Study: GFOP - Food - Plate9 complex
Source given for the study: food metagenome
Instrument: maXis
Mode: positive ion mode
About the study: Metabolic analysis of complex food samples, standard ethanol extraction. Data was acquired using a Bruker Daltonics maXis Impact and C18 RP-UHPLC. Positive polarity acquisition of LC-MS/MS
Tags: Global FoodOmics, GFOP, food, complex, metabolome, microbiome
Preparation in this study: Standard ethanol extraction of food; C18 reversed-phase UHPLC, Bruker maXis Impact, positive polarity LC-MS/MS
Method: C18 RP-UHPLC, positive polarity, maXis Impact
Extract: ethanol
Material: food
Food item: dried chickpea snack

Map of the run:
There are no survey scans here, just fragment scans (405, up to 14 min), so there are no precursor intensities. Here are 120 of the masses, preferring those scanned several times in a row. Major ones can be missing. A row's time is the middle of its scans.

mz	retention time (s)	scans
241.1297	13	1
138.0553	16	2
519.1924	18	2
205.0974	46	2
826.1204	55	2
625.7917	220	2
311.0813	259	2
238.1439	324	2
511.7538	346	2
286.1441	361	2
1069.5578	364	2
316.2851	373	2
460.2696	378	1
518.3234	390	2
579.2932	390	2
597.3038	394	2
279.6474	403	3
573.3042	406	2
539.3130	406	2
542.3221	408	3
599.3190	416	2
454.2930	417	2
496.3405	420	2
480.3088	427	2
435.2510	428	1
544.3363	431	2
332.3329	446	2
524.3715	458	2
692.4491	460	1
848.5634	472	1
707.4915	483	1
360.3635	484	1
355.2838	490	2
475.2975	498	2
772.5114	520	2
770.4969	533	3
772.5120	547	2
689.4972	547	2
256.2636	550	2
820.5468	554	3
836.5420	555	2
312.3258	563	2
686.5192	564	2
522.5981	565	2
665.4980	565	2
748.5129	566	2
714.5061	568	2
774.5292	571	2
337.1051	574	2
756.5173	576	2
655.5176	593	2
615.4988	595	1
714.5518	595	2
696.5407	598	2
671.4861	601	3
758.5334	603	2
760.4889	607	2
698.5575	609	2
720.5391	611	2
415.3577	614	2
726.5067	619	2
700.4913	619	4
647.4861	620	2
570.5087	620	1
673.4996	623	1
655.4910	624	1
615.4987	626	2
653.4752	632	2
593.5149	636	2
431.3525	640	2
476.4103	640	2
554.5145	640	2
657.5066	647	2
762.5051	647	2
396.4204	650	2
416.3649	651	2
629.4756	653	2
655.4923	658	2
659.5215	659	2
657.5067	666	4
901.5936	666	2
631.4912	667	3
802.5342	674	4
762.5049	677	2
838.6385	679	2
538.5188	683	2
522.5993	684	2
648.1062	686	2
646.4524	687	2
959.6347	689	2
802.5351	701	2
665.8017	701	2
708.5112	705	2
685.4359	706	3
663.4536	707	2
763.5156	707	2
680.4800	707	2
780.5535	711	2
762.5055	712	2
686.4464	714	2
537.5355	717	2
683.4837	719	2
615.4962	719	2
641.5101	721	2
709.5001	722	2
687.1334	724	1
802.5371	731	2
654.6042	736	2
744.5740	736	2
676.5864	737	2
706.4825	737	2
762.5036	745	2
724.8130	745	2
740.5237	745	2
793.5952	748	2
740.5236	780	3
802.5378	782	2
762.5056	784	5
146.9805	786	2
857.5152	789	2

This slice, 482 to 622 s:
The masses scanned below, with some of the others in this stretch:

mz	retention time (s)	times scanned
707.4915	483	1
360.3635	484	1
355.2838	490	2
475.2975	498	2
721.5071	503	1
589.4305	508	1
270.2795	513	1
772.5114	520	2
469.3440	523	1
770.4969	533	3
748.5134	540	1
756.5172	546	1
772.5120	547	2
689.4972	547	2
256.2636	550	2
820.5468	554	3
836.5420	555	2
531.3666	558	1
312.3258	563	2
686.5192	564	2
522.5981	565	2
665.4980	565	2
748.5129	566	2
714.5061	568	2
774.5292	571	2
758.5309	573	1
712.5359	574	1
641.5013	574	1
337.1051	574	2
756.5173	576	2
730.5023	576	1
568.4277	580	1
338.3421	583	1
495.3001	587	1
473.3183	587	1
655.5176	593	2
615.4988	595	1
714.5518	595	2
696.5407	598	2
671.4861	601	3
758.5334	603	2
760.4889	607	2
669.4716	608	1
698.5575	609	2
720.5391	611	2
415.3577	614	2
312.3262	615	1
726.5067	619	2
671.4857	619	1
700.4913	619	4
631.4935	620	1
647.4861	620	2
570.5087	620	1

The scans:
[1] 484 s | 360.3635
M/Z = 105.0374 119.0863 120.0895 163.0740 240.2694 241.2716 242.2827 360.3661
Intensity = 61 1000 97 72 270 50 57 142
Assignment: Tentatively (4-ethylphenyl)methyl-dimethyl-tetradecylazanium, CCCCCCCCCCCCCC[N+](C)(C)Cc1ccc(CC)cc1 or a related isomer (C25H46N, [M]+). Likely class: Benzene and substituted derivatives.
Fragment ions: 119.0863: C9H11+ | 240.2694: C16H34N+ | 360.3661: precursor

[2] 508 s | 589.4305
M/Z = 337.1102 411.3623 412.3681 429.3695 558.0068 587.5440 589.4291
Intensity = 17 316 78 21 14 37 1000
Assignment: C30H62NaO9+; most likely C30H62O9 as [M+Na]+. No structure assigned. This ion alone may not settle the call.

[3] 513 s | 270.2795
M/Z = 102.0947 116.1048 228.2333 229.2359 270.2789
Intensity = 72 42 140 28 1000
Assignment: Tentative composition C17H36NO+. The call may need more than this one scan.

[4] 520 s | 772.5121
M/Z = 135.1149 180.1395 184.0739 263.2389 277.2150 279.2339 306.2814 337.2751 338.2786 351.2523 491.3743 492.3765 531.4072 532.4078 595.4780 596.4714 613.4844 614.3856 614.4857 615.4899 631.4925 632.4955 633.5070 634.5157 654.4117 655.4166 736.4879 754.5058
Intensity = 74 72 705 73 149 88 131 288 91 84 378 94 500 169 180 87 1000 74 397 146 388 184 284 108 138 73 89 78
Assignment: Tentative composition C41H75NO10P+.
Fragment ions: 180.1395: C11H18NO+ | 184.0739: C5H15NO4P+ | 263.2389: C18H31O+ | 279.2339: C18H31O2+ | 306.2814: C20H36NO+ | 337.2751: C21H37O3+ | 491.3743: C30H51O5+ | 531.4072: C33H55O5+ | 596.4714: C38H62NO4+ | 614.3856: C32H57NO8P+ | 631.4925: C39H67O6+ | 634.5157: C39H70O6+• | 655.4166: C39H60O6P+ | 754.5058: C41H73NO9P+

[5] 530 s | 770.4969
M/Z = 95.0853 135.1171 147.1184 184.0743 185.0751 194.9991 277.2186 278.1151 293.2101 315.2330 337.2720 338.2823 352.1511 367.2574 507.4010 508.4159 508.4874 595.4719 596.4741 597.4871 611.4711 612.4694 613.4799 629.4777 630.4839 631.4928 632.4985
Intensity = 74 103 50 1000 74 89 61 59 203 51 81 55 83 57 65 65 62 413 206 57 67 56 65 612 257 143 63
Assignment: Tentative composition C41H73NO10P+.
Fragment ions: 95.0853: C7H11+ | 135.1171: C10H15+ | 184.0743: C5H15NO4P+ | 278.1151: C11H21NO5P+ | 315.2330: C21H31O2+ | 338.2823: C17H41NO3P+ | 611.4711: C39H63O5+ | 631.4928: C39H67O6+

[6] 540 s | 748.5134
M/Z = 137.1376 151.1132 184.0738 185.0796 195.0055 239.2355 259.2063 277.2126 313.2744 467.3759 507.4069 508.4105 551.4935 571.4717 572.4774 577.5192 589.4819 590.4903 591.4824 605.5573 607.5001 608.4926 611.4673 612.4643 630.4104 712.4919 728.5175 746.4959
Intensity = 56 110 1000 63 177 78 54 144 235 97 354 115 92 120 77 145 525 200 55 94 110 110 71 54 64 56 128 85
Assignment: Tentative composition C39H75NO10P+.
Fragment ions: 151.1132: C10H15O+ | 184.0738: C5H15NO4P+ | 195.0055: C5H8O6P+ | 259.2063: C18H27O+ | 313.2744: C19H37O3+ | 467.3759: C28H51O5+ | 507.4069: C31H55O5+ | 571.4717: C37H63O4+ | 577.5192: C37H69O4+ | 589.4819: C37H65O5+ | 590.4903: C33H69NO5P+ | 608.4926: C36H66NO6+ | 611.4673: C32H68O8P+ | 712.4919: C39H71NO8P+

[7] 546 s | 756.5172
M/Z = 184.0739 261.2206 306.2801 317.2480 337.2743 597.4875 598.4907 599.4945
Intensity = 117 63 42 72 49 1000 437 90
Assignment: A weak lead: PE 36:4;O, C41H74NO9P, [M+H]+.
Fragment ions: 184.0739: C5H15NO4P+ | 306.2801: C20H36NO+ | 317.2480: C21H33O2+ | 337.2743: C21H37O3+

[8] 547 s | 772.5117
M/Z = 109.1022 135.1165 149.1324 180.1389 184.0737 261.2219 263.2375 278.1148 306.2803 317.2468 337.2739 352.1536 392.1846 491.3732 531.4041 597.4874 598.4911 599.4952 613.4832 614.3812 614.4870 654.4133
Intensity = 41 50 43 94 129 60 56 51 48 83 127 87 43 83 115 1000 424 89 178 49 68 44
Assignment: Likely the lipid PS 35:3 (C41H74NO10P, [M+H]+).
Fragment ions: 109.1022: C8H13+ | 135.1165: C10H15+ | 149.1324: C11H17+ | 180.1389: C11H18NO+ | 184.0737: C5H15NO4P+ | 261.2219: C18H29O+ | 263.2375: C18H31O+ | 278.1148: C11H21NO5P+ | 306.2803: C20H36NO+ | 337.2739: C21H37O3+ | 352.1536: C14H27NO7P+ | 392.1846: C17H31NO7P+ | 491.3732: C30H51O5+ | 531.4041: C33H55O5+ | 614.3812: C32H57NO8P+ | 654.4133: C35H61NO8P+

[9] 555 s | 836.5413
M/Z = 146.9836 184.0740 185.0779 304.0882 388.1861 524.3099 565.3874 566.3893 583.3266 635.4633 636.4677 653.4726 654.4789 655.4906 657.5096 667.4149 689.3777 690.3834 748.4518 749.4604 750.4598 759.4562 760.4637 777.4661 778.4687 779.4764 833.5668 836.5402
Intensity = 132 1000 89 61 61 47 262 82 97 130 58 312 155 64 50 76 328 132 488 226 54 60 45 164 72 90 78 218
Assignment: Tentative composition C44H80NNaO10P+. Likely class: Glycerophospholipids.
Fragment ions: 388.1861: C16H32NNaO6P+ | 653.4726: C41H66O4P+ | 748.4518: C39H68NNaO9P+ | 749.4604: C39H69NNaO9P+• | 836.5402: precursor

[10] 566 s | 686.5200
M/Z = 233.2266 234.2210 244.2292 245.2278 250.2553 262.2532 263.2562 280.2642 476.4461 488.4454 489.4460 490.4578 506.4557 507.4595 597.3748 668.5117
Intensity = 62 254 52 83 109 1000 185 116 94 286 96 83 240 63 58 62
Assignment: A weak lead: HexCer 32:2;O3, C38H71NO9, [M+H]+.
Fragment ions: 233.2266: C17H29+ | 244.2292: C14H30NO2+ | 245.2278: C18H29+ | 262.2532: C18H32N+ | 280.2642: C18H34NO+ | 476.4461: C31H58NO2+ | 668.5117: C38H70NO8+

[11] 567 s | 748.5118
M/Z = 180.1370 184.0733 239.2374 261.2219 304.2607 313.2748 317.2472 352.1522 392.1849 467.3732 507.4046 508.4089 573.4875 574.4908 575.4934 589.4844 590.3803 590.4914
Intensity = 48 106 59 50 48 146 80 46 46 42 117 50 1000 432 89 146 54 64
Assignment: C39H75NO10P+; most likely C39H74NO10P as [M+H]+. No structure assigned. Likely class: Glycerophospholipids.
Fragment ions: 184.0733: C5H15NO4P+ | 239.2374: C16H31O+ | 261.2219: C18H29O+ | 313.2748: C19H37O3+ | 317.2472: C21H33O2+ | 352.1522: C14H27NO7P+ | 392.1849: C17H31NO7P+ | 467.3732: C28H51O5+ | 507.4046: C31H55O5+ | 573.4875: C37H65O4+ | 589.4844: C37H65O5+ | 590.4914: C33H69NO5P+

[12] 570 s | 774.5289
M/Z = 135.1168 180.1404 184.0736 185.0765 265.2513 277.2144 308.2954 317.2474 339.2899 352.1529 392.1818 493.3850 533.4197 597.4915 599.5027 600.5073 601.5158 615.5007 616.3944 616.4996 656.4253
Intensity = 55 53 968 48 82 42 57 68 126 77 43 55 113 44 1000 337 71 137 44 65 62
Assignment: C41H77NO10P+; most likely C41H76NO10P as [M+H]+. No structure assigned.
Fragment ions: 135.1168: C10H15+ | 184.0736: C5H15NO4P+ | 308.2954: C20H38NO+ | 317.2474: C21H33O2+ | 339.2899: C21H39O3+ | 352.1529: C14H27NO7P+ | 533.4197: C33H57O5+ | 597.4915: C39H65O4+ | 599.5027: C39H67O4+ | 615.5007: C39H67O5+

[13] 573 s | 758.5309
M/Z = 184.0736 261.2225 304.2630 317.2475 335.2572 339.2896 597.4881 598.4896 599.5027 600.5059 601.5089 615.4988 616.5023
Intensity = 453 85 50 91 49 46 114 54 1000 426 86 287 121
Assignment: Tentative composition C41H77NO9P+.
Fragment ions: 184.0736: C5H15NO4P+ | 261.2225: C18H29O+ | 304.2630: C20H34NO+ | 317.2475: C21H33O2+ | 339.2896: C21H39O3+ | 599.5027: C39H67O4+ | 615.4988: C39H67O5+

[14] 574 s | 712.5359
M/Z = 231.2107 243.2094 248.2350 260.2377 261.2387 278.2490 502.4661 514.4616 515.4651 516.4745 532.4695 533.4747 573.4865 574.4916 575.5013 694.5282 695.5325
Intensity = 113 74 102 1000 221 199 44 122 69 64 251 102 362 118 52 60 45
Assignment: A weak lead: HexCer 34:3;O3, C40H73NO9, [M+H]+.
Fragment ions: 231.2107: C17H27+ | 260.2377: C18H30N+ | 278.2490: C18H32NO+ | 502.4661: C33H60NO2+ | 514.4616: C34H60NO2+ | 515.4651: C38H59+ | 694.5282: C40H72NO8+

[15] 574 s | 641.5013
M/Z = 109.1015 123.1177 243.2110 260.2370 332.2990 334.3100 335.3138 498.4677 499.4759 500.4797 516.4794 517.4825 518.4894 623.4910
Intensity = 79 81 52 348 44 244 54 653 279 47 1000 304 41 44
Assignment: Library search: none. Formula: undetermined. Low-mass fragments fit 123.1177 C9H15+, 109.1015 C8H13+.

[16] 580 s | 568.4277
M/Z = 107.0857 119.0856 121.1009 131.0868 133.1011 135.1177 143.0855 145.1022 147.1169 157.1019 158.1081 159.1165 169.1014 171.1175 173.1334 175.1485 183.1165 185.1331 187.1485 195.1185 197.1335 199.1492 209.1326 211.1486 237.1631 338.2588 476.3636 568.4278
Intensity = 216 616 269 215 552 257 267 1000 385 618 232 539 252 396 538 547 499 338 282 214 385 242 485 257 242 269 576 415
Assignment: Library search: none. Formula: undetermined. Low-mass fragments fit 173.1334 C13H17+, 171.1175 C13H15+, 169.1014 C13H13+, 159.1165 C12H15+, 157.1019 C12H13+, 147.1169 C11H15+, 145.1022 C11H13+, 143.0855 C11H11+, 135.1177 C10H15+, 133.1011 C10H13+, 121.1009 C9H13+, 119.0856 C9H11+, 107.0857 C8H11+.

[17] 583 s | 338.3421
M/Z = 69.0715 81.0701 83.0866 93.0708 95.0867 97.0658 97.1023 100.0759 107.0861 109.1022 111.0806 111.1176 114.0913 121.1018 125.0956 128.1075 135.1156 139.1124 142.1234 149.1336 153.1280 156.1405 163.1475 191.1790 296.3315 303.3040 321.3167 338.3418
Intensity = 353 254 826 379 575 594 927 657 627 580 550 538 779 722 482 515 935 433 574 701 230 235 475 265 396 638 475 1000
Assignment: Composition C22H44NO+; not identified further. Likely class: Fatty Acyls.
Fragment ions: 81.0701: C6H9+ | 83.0866: C6H11+ | 93.0708: C7H9+ | 95.0867: C7H11+ | 97.0658: C6H9O+ | 97.1023: C7H13+ | 100.0759: C5H10NO+ | 107.0861: C8H11+ | 109.1022: C8H13+ | 111.0806: C7H11O+ | 111.1176: C8H15+ | 114.0913: C6H12NO+ | 121.1018: C9H13+ | 125.0956: C8H13O+ | 128.1075: C7H14NO+ | 139.1124: C9H15O+ | 142.1234: C8H16NO+ | 149.1336: C11H17+ | 153.1280: C10H17O+ | 296.3315: C20H42N+ | 321.3167: C22H41O+ | 338.3418: precursor

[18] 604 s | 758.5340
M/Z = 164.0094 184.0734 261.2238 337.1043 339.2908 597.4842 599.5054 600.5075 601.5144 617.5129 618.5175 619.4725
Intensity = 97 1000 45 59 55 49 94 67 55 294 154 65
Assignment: Tentative composition C41H77NO9P+. Likely class: Glycerophospholipids.
Fragment ions: 184.0734: C5H15NO4P+ | 337.1043: C13H22O8P+ | 339.2908: C21H39O3+ | 599.5054: C39H67O4+ | 617.5129: C39H69O5+ | 618.5175: C39H71O3P+• | 619.4725: C34H68O7P+

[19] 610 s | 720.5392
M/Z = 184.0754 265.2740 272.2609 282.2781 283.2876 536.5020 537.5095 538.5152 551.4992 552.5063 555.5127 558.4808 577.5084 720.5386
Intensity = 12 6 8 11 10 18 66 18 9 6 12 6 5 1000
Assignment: Composition C40H75NNaO8+; not identified further. This ion alone may not settle the call.

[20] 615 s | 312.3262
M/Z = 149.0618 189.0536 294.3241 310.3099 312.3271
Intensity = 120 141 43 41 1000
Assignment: Tentative composition C20H42NO+.

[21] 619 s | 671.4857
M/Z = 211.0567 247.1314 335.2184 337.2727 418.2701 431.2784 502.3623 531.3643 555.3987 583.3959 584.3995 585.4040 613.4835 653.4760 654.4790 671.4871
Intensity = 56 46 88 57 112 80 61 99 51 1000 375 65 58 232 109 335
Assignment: Tentative composition C39H68NaO7+.
Fragment ions: 247.1314: C13H20NaO3+ | 337.2727: C19H38NaO3+ | 418.2701: C23H39NaO5+• | 431.2784: C24H40NaO5+ | 583.3959: C34H56NaO6+ | 653.4760: C39H66NaO6+ | 671.4871: precursor

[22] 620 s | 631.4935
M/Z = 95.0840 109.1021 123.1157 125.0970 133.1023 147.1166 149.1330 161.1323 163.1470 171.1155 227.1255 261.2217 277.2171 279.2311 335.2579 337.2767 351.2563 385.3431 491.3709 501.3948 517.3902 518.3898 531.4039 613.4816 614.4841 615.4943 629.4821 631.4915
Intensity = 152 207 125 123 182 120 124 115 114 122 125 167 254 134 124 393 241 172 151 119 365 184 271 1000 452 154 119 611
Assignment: Tentative composition C39H67O6+.
Fragment ions: 109.1021: C8H13+ | 125.0970: C8H13O+ | 133.1023: C10H13+ | 147.1166: C11H15+ | 149.1330: C11H17+ | 161.1323: C12H17+ | 261.2217: C18H29O+ | 277.2171: C18H29O2+ | 335.2579: C21H35O3+ | 501.3948: C32H53O4+ | 517.3902: C32H53O5+ | 531.4039: C33H55O5+ | 613.4816: C39H65O5+ | 631.4915: precursor

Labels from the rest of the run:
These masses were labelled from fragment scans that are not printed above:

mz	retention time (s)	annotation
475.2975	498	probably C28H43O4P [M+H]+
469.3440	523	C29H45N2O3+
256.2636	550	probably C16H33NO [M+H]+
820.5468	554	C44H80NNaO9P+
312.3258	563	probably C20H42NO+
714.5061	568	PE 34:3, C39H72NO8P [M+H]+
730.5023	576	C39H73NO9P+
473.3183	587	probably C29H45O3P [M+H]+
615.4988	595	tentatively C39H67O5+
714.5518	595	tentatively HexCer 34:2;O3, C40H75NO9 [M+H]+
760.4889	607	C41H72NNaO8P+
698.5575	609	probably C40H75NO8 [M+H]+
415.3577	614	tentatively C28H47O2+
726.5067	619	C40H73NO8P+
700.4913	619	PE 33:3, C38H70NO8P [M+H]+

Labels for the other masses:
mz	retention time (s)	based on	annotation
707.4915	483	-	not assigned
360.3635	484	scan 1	tentatively (4-ethylphenyl)methyl-dimethyl-tetradecylazanium or an isomer, C25H46N [M]+, usually a lab contaminant
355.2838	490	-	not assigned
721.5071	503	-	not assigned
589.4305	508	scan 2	probably C30H62O9 [M+Na]+
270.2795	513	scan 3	tentatively C17H36NO+
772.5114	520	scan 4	tentatively C41H75NO10P+
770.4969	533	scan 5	tentatively C41H73NO10P+
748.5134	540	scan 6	tentatively C39H75NO10P+
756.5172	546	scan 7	tentatively PE 36:4;O, C41H74NO9P [M+H]+
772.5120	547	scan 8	likely PS 35:3, C41H74NO10P [M+H]+
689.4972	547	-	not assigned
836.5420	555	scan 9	tentatively C44H80NNaO10P+
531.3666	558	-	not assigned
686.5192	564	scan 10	tentatively HexCer 32:2;O3, C38H71NO9 [M+H]+
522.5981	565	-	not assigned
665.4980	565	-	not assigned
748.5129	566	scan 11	probably C39H74NO10P [M+H]+
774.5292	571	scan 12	probably C41H76NO10P [M+H]+
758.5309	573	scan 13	tentatively C41H77NO9P+
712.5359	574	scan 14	tentatively HexCer 34:3;O3, C40H73NO9 [M+H]+
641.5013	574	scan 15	not assigned
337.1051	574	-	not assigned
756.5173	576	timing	probably [M+H-H2O]+ of the molecule that gives 774.5292 (C41H76NO10P)
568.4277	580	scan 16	not assigned
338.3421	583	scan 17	C22H44NO+
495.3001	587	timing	probably [M+Na]+ of the molecule that gives 473.3183 (C29H45O3P)
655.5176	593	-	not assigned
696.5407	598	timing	probably [M+H-H2O]+ of the molecule that gives 714.5518 (tentatively HexCer 34:2;O3)
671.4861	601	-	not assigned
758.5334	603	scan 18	tentatively C41H77NO9P+
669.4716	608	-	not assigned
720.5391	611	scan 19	probably C40H75NNaO8+
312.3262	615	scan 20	tentatively C20H42NO+
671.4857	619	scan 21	tentatively C39H68NaO7+
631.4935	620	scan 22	tentatively C39H67O6+
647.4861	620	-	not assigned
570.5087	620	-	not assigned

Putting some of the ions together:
- At 571 s, 2 masses probably come from one molecule, C41H76NO10P: 774.5292 [M+H]+ and 756.5173 [M+H-H2O]+.
- At 587 s, 2 masses probably come from one molecule, C29H45O3P: 473.3183 [M+H]+ and 495.3001 [M+Na]+.
- At 595 s, 2 masses probably come from one molecule, tentatively HexCer 34:2;O3 (C40H75NO9): 714.5518 [M+H]+ and 696.5407 [M+H-H2O]+.